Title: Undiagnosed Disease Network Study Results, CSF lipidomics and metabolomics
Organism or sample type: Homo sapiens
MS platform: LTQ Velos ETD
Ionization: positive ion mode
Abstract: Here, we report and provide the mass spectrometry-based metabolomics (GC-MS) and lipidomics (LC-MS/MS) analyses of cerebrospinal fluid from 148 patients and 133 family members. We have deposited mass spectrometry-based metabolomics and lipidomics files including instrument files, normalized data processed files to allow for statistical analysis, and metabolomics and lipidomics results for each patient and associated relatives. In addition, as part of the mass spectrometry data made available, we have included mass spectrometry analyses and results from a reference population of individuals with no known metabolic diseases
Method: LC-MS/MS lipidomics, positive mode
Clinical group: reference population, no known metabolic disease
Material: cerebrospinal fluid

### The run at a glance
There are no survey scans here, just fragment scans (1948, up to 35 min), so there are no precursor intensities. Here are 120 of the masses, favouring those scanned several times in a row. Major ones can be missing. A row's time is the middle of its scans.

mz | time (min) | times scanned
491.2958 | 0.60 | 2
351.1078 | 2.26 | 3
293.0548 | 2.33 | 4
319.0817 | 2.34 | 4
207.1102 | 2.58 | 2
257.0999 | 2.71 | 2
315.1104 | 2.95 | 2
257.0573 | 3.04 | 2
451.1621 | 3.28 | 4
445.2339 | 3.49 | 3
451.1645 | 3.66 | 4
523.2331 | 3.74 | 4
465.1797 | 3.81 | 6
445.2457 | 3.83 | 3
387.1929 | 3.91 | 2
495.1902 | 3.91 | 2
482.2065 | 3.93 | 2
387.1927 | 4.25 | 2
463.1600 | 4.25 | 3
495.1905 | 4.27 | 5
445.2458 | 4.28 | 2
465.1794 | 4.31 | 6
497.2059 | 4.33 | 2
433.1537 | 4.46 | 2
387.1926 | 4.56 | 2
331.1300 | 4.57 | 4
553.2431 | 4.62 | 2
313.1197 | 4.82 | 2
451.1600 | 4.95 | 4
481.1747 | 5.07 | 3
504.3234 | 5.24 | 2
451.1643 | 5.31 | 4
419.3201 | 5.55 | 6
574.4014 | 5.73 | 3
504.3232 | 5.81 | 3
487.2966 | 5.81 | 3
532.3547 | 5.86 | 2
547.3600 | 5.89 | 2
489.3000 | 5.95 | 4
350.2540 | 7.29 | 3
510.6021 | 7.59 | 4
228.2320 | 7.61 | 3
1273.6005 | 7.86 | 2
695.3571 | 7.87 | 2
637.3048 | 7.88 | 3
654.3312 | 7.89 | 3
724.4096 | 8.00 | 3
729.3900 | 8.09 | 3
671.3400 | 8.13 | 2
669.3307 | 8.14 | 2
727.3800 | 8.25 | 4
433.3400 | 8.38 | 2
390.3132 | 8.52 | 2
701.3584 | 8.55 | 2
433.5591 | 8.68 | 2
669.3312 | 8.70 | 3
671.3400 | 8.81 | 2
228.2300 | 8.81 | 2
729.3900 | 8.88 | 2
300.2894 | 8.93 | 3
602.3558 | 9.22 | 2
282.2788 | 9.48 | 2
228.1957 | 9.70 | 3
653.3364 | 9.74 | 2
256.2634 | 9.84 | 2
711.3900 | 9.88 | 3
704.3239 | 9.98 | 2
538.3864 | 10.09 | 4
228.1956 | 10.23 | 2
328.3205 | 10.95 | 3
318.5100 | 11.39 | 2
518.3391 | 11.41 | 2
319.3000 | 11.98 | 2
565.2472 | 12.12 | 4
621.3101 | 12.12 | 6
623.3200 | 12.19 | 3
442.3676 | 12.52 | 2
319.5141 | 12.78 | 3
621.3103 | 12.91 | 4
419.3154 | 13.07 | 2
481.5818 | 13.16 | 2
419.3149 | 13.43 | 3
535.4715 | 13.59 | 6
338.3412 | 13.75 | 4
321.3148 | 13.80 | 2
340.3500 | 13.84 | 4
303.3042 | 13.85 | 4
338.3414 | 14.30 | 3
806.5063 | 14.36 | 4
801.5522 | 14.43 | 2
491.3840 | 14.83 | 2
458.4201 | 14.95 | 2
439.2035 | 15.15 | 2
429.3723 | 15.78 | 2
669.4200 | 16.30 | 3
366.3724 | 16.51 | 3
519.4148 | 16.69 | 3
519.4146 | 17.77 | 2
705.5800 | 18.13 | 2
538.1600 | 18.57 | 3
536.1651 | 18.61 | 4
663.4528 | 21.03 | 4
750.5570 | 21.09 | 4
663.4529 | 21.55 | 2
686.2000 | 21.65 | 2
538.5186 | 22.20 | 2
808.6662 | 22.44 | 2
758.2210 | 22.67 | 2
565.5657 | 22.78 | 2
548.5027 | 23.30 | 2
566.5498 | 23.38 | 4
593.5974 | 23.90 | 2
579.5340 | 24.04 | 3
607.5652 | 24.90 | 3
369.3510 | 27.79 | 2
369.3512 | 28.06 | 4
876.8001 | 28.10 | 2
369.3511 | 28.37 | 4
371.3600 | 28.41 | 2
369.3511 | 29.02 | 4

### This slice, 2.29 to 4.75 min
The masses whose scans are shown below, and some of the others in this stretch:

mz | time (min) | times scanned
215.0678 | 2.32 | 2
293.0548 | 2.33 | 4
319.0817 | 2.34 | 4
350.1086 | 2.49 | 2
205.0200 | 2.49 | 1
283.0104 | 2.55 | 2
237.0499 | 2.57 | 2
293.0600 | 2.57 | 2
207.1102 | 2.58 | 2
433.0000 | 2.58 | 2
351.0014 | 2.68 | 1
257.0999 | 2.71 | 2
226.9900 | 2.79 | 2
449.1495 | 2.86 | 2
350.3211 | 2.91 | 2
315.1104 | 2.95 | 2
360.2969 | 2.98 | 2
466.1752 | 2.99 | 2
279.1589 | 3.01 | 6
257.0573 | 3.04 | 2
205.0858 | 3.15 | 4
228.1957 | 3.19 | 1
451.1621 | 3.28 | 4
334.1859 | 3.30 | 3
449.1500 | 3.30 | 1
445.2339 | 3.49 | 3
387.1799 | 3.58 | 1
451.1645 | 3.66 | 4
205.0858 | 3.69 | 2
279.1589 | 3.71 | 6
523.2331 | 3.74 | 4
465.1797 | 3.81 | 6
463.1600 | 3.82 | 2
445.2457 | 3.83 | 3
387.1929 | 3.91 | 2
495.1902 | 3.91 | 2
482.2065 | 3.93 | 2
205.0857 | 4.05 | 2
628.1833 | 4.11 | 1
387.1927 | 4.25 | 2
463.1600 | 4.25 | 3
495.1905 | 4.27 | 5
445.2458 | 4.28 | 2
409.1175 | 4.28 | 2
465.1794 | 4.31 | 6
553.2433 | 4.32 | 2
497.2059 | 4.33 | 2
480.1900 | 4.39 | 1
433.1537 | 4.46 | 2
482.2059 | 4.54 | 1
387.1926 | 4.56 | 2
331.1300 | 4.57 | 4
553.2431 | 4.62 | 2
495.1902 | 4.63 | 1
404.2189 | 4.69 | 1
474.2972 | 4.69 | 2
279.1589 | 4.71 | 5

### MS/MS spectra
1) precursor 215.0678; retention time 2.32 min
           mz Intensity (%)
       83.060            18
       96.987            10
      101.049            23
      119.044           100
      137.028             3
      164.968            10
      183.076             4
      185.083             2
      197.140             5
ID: Ion formula probably C11H12NaO3+. A better scan would help confirm this. Some main peaks are unassigned, so the spectrum may be mixed.

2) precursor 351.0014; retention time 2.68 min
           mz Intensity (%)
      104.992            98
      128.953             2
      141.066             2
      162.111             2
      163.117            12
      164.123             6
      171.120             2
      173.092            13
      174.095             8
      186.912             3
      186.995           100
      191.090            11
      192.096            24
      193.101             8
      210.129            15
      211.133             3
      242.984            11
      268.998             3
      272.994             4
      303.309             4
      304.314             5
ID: Probably not a sample metabolite as such: salt cluster ion, C8H12O8Na5+.

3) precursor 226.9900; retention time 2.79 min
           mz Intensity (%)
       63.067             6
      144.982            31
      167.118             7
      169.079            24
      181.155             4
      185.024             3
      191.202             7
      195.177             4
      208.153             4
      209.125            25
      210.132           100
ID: Likely inorganic or metal-containing ion. A better scan would help confirm this.

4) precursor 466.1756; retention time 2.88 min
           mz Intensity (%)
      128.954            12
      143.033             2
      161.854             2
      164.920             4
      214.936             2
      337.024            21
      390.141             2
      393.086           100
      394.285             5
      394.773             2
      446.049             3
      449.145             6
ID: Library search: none. Ranked ion formulas (unconfirmed): C28H24N3O4+, score 0.22.

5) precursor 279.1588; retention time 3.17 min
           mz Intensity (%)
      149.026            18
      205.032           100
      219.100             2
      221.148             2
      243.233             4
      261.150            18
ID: Ion C16H23O4+, likely [M+H]+ of C16H22O4; structure open. Some main peaks are unassigned, so the spectrum may be mixed.

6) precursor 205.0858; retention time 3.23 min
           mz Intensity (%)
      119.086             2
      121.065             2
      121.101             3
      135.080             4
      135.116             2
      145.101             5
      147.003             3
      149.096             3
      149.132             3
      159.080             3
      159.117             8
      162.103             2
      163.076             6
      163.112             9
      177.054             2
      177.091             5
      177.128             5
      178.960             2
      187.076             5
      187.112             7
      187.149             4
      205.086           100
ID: Ion formula probably C12H13O3+. A better scan would help confirm this.

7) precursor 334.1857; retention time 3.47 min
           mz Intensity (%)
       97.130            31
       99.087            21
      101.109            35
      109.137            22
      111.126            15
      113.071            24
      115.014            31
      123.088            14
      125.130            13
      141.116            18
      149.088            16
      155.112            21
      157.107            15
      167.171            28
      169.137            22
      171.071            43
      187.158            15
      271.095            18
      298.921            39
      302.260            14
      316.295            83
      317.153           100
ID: Composition C15H28NO7+; not identified further. A better scan would help confirm this. Some main peaks are unassigned, so the spectrum may be mixed.

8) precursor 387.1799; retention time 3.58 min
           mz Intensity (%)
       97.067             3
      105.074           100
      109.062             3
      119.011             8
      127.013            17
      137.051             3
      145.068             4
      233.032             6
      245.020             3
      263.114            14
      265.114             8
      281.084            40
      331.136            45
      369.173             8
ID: Ion formula probably C22H27O6+. A better scan would help confirm this. Some main peaks are unassigned, so the spectrum may be mixed.

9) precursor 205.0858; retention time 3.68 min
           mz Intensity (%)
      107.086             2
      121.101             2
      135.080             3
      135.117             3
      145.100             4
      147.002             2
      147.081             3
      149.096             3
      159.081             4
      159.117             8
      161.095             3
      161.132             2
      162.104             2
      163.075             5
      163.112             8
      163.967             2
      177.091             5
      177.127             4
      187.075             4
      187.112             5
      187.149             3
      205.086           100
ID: Ion formula probably C12H13O3+.

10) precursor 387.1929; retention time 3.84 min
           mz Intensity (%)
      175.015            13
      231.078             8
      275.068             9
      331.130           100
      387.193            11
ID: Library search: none. Ranked ion formulas (unconfirmed): C19H32O6P+, score 0.58. Under C19H32O6P+: peaks explained: 331.130 C15H24O6P+, 275.068 C11H16O6P+, 231.078 C10H16O4P+, 175.015 C6H8O4P+. Precursor loses C4H8 to 331.130.

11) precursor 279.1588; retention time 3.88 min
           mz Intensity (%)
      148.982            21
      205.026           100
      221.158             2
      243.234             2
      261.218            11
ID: Composition C16H23O4+; not identified further. A better scan would help confirm this. Some main peaks are unassigned, so the spectrum may be mixed.

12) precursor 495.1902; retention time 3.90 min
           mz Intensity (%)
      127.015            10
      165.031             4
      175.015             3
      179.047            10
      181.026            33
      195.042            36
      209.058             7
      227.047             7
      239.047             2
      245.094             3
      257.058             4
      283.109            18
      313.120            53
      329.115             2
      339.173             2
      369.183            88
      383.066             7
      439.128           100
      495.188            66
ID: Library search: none. Ranked ion formulas (unconfirmed): C21H37O9P2+, score 0.85. Top candidate: [M+H]+ of C21H36O9P2. Under C21H37O9P2+: fragment formulas: 439.128 C17H29O9P2+, 383.066 C13H21O9P2+, 369.183 C19H30O5P+, 313.120 C15H22O5P+, 283.109 C14H20O4P+, 227.047 C10H12O4P+, 209.058 C7H14O5P+, 195.042 C6H12O5P+, 181.026 C5H10O5P+, 179.047 C6H12O4P+, 165.031 C5H10O4P+, 127.015 C2H8O4P+. Precursor loses C4H8 to 439.128.

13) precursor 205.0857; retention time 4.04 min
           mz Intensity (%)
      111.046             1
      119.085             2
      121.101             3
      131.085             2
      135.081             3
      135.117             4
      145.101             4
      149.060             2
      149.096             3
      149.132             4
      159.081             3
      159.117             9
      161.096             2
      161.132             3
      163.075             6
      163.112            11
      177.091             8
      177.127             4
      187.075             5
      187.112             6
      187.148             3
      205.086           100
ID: Ion formula probably C12H13O3+.

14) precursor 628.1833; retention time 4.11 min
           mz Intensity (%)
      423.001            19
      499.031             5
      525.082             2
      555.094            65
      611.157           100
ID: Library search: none. Ranked ion formulas (unconfirmed): C22H34N3O18+, score 0.66. Under C22H34N3O18+: peaks explained: 611.157 C22H31N2O18+, 555.094 C18H23N2O18+, 499.031 C14H15N2O18+, 423.001 C8H11N2O18+. Precursor loses NH3 to 611.157.

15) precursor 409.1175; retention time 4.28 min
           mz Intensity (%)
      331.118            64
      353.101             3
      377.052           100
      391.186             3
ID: Likely metal adduct ion. A better scan would help confirm this.

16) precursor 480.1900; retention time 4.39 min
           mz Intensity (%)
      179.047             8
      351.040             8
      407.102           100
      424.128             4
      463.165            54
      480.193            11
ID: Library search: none. No formula scored well. Precursor loses NH3 to 463.165.

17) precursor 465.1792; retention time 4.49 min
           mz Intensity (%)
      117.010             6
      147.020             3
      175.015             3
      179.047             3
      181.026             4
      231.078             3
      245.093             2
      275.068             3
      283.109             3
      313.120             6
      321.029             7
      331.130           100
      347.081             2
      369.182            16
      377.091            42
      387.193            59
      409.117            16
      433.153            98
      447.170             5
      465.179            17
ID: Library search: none. Ranked ion formulas (unconfirmed): C20H35O8P2+, score 0.78. Top candidate: [M+H]+ of C20H34O8P2. Under C20H35O8P2+: fragment formulas: 447.170 C20H33O7P2+, 433.153 C19H31O7P2+, 409.117 C16H27O8P2+, 377.091 C15H23O7P2+, 369.182 C19H30O5P+, 321.029 C11H15O7P2+, 313.120 C15H22O5P+, 181.026 C5H10O5P+. Precursor loses CH4O to 433.153, C4H8 to 409.117.

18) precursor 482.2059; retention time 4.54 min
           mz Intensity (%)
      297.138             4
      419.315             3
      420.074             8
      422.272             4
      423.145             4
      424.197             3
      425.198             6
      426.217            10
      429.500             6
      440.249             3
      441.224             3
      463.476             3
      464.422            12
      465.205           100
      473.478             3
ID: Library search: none. Ranked ion formulas (unconfirmed): C29H28N3O4+, score 0.08.

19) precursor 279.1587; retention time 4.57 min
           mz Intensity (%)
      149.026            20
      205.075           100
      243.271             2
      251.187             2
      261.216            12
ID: Composition C16H23O4+; not identified further. A better scan would help confirm this. Some main peaks are unassigned, so the spectrum may be mixed.

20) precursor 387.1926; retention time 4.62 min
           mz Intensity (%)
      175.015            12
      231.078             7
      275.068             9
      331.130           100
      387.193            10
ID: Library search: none. Ranked ion formulas (unconfirmed): C19H32O6P+, score 0.60; C24H28NaO3+, score 0.10. Under C19H32O6P+: assigned product ions: 331.130 C15H24O6P+, 275.068 C11H16O6P+, 231.078 C10H16O4P+, 175.015 C6H8O4P+. Precursor loses C4H8 to 331.130.

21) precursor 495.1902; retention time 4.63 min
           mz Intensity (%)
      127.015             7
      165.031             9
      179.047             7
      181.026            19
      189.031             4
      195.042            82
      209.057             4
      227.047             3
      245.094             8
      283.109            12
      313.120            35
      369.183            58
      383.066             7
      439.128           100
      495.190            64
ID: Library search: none. Ranked ion formulas (unconfirmed): C21H37O9P2+, score 0.84. Top candidate: [M+H]+ of C21H36O9P2. Under C21H37O9P2+: assigned product ions: 439.128 C17H29O9P2+, 383.066 C13H21O9P2+, 369.183 C19H30O5P+, 313.120 C15H22O5P+, 283.109 C14H20O4P+, 245.094 C11H18O4P+, 209.057 C7H14O5P+, 195.042 C6H12O5P+, 181.026 C5H10O5P+, 179.047 C6H12O4P+, 165.031 C5H10O4P+, 127.015 C2H8O4P+. Precursor loses C4H8 to 439.128.

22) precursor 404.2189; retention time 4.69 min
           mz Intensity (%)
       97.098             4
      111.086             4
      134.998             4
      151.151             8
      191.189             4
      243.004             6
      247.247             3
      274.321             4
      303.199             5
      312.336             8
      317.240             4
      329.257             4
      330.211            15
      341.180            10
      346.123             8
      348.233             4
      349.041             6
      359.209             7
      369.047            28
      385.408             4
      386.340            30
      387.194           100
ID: Ion formula probably C22H26N7O+.

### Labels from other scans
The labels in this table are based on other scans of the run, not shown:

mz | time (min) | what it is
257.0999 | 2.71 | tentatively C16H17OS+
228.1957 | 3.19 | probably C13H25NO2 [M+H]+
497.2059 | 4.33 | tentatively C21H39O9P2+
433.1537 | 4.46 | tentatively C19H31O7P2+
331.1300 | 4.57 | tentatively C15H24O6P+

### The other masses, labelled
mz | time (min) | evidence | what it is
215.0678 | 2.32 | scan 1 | tentatively C11H12NaO3+ (the spectrum may be mixed)
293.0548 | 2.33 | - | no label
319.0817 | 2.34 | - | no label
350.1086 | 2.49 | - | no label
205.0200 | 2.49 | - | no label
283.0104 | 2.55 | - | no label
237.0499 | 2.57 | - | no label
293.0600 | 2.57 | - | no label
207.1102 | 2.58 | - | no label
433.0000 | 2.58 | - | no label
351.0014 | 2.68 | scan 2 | probably a salt cluster ion
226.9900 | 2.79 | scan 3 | probably an inorganic or metal-containing ion
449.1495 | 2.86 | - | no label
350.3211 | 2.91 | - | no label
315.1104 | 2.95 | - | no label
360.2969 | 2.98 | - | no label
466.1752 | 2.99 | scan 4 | no label
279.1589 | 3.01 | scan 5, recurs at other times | probably C16H22O4 [M+H]+ (the spectrum may be mixed) (perhaps background, or a peak's tail)
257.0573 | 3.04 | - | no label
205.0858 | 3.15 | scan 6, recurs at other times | tentatively C12H13O3+ (perhaps background, or a peak's tail)
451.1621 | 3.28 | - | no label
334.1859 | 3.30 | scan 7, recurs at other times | probably C15H28NO7+ (the spectrum may be mixed) (perhaps background, or a peak's tail)
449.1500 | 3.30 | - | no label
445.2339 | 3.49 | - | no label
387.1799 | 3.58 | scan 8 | tentatively C22H27O6+ (the spectrum may be mixed)
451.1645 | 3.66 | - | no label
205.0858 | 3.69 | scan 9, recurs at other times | tentatively C12H13O3+ (perhaps background, or a peak's tail)
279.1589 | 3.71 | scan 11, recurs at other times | probably C16H23O4+ (the spectrum may be mixed) (perhaps background, or a peak's tail)
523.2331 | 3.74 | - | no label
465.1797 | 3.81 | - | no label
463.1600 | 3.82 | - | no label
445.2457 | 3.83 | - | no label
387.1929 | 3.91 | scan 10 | no label
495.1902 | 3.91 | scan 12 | no label
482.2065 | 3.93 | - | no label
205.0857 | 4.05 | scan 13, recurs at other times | tentatively C12H13O3+ (perhaps background, or a peak's tail)
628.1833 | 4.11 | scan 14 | no label
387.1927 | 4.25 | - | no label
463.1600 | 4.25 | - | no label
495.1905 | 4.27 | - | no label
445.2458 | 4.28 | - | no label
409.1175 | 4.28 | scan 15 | probably a metal adduct ion
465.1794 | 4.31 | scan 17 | no label
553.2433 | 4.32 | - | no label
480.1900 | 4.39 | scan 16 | no label
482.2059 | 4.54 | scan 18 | no label
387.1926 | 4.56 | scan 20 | no label
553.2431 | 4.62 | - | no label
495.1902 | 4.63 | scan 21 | no label
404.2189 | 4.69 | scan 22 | tentatively C22H26N7O+
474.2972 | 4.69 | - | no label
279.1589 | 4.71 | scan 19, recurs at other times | probably C16H23O4+ (the spectrum may be mixed) (perhaps background, or a peak's tail)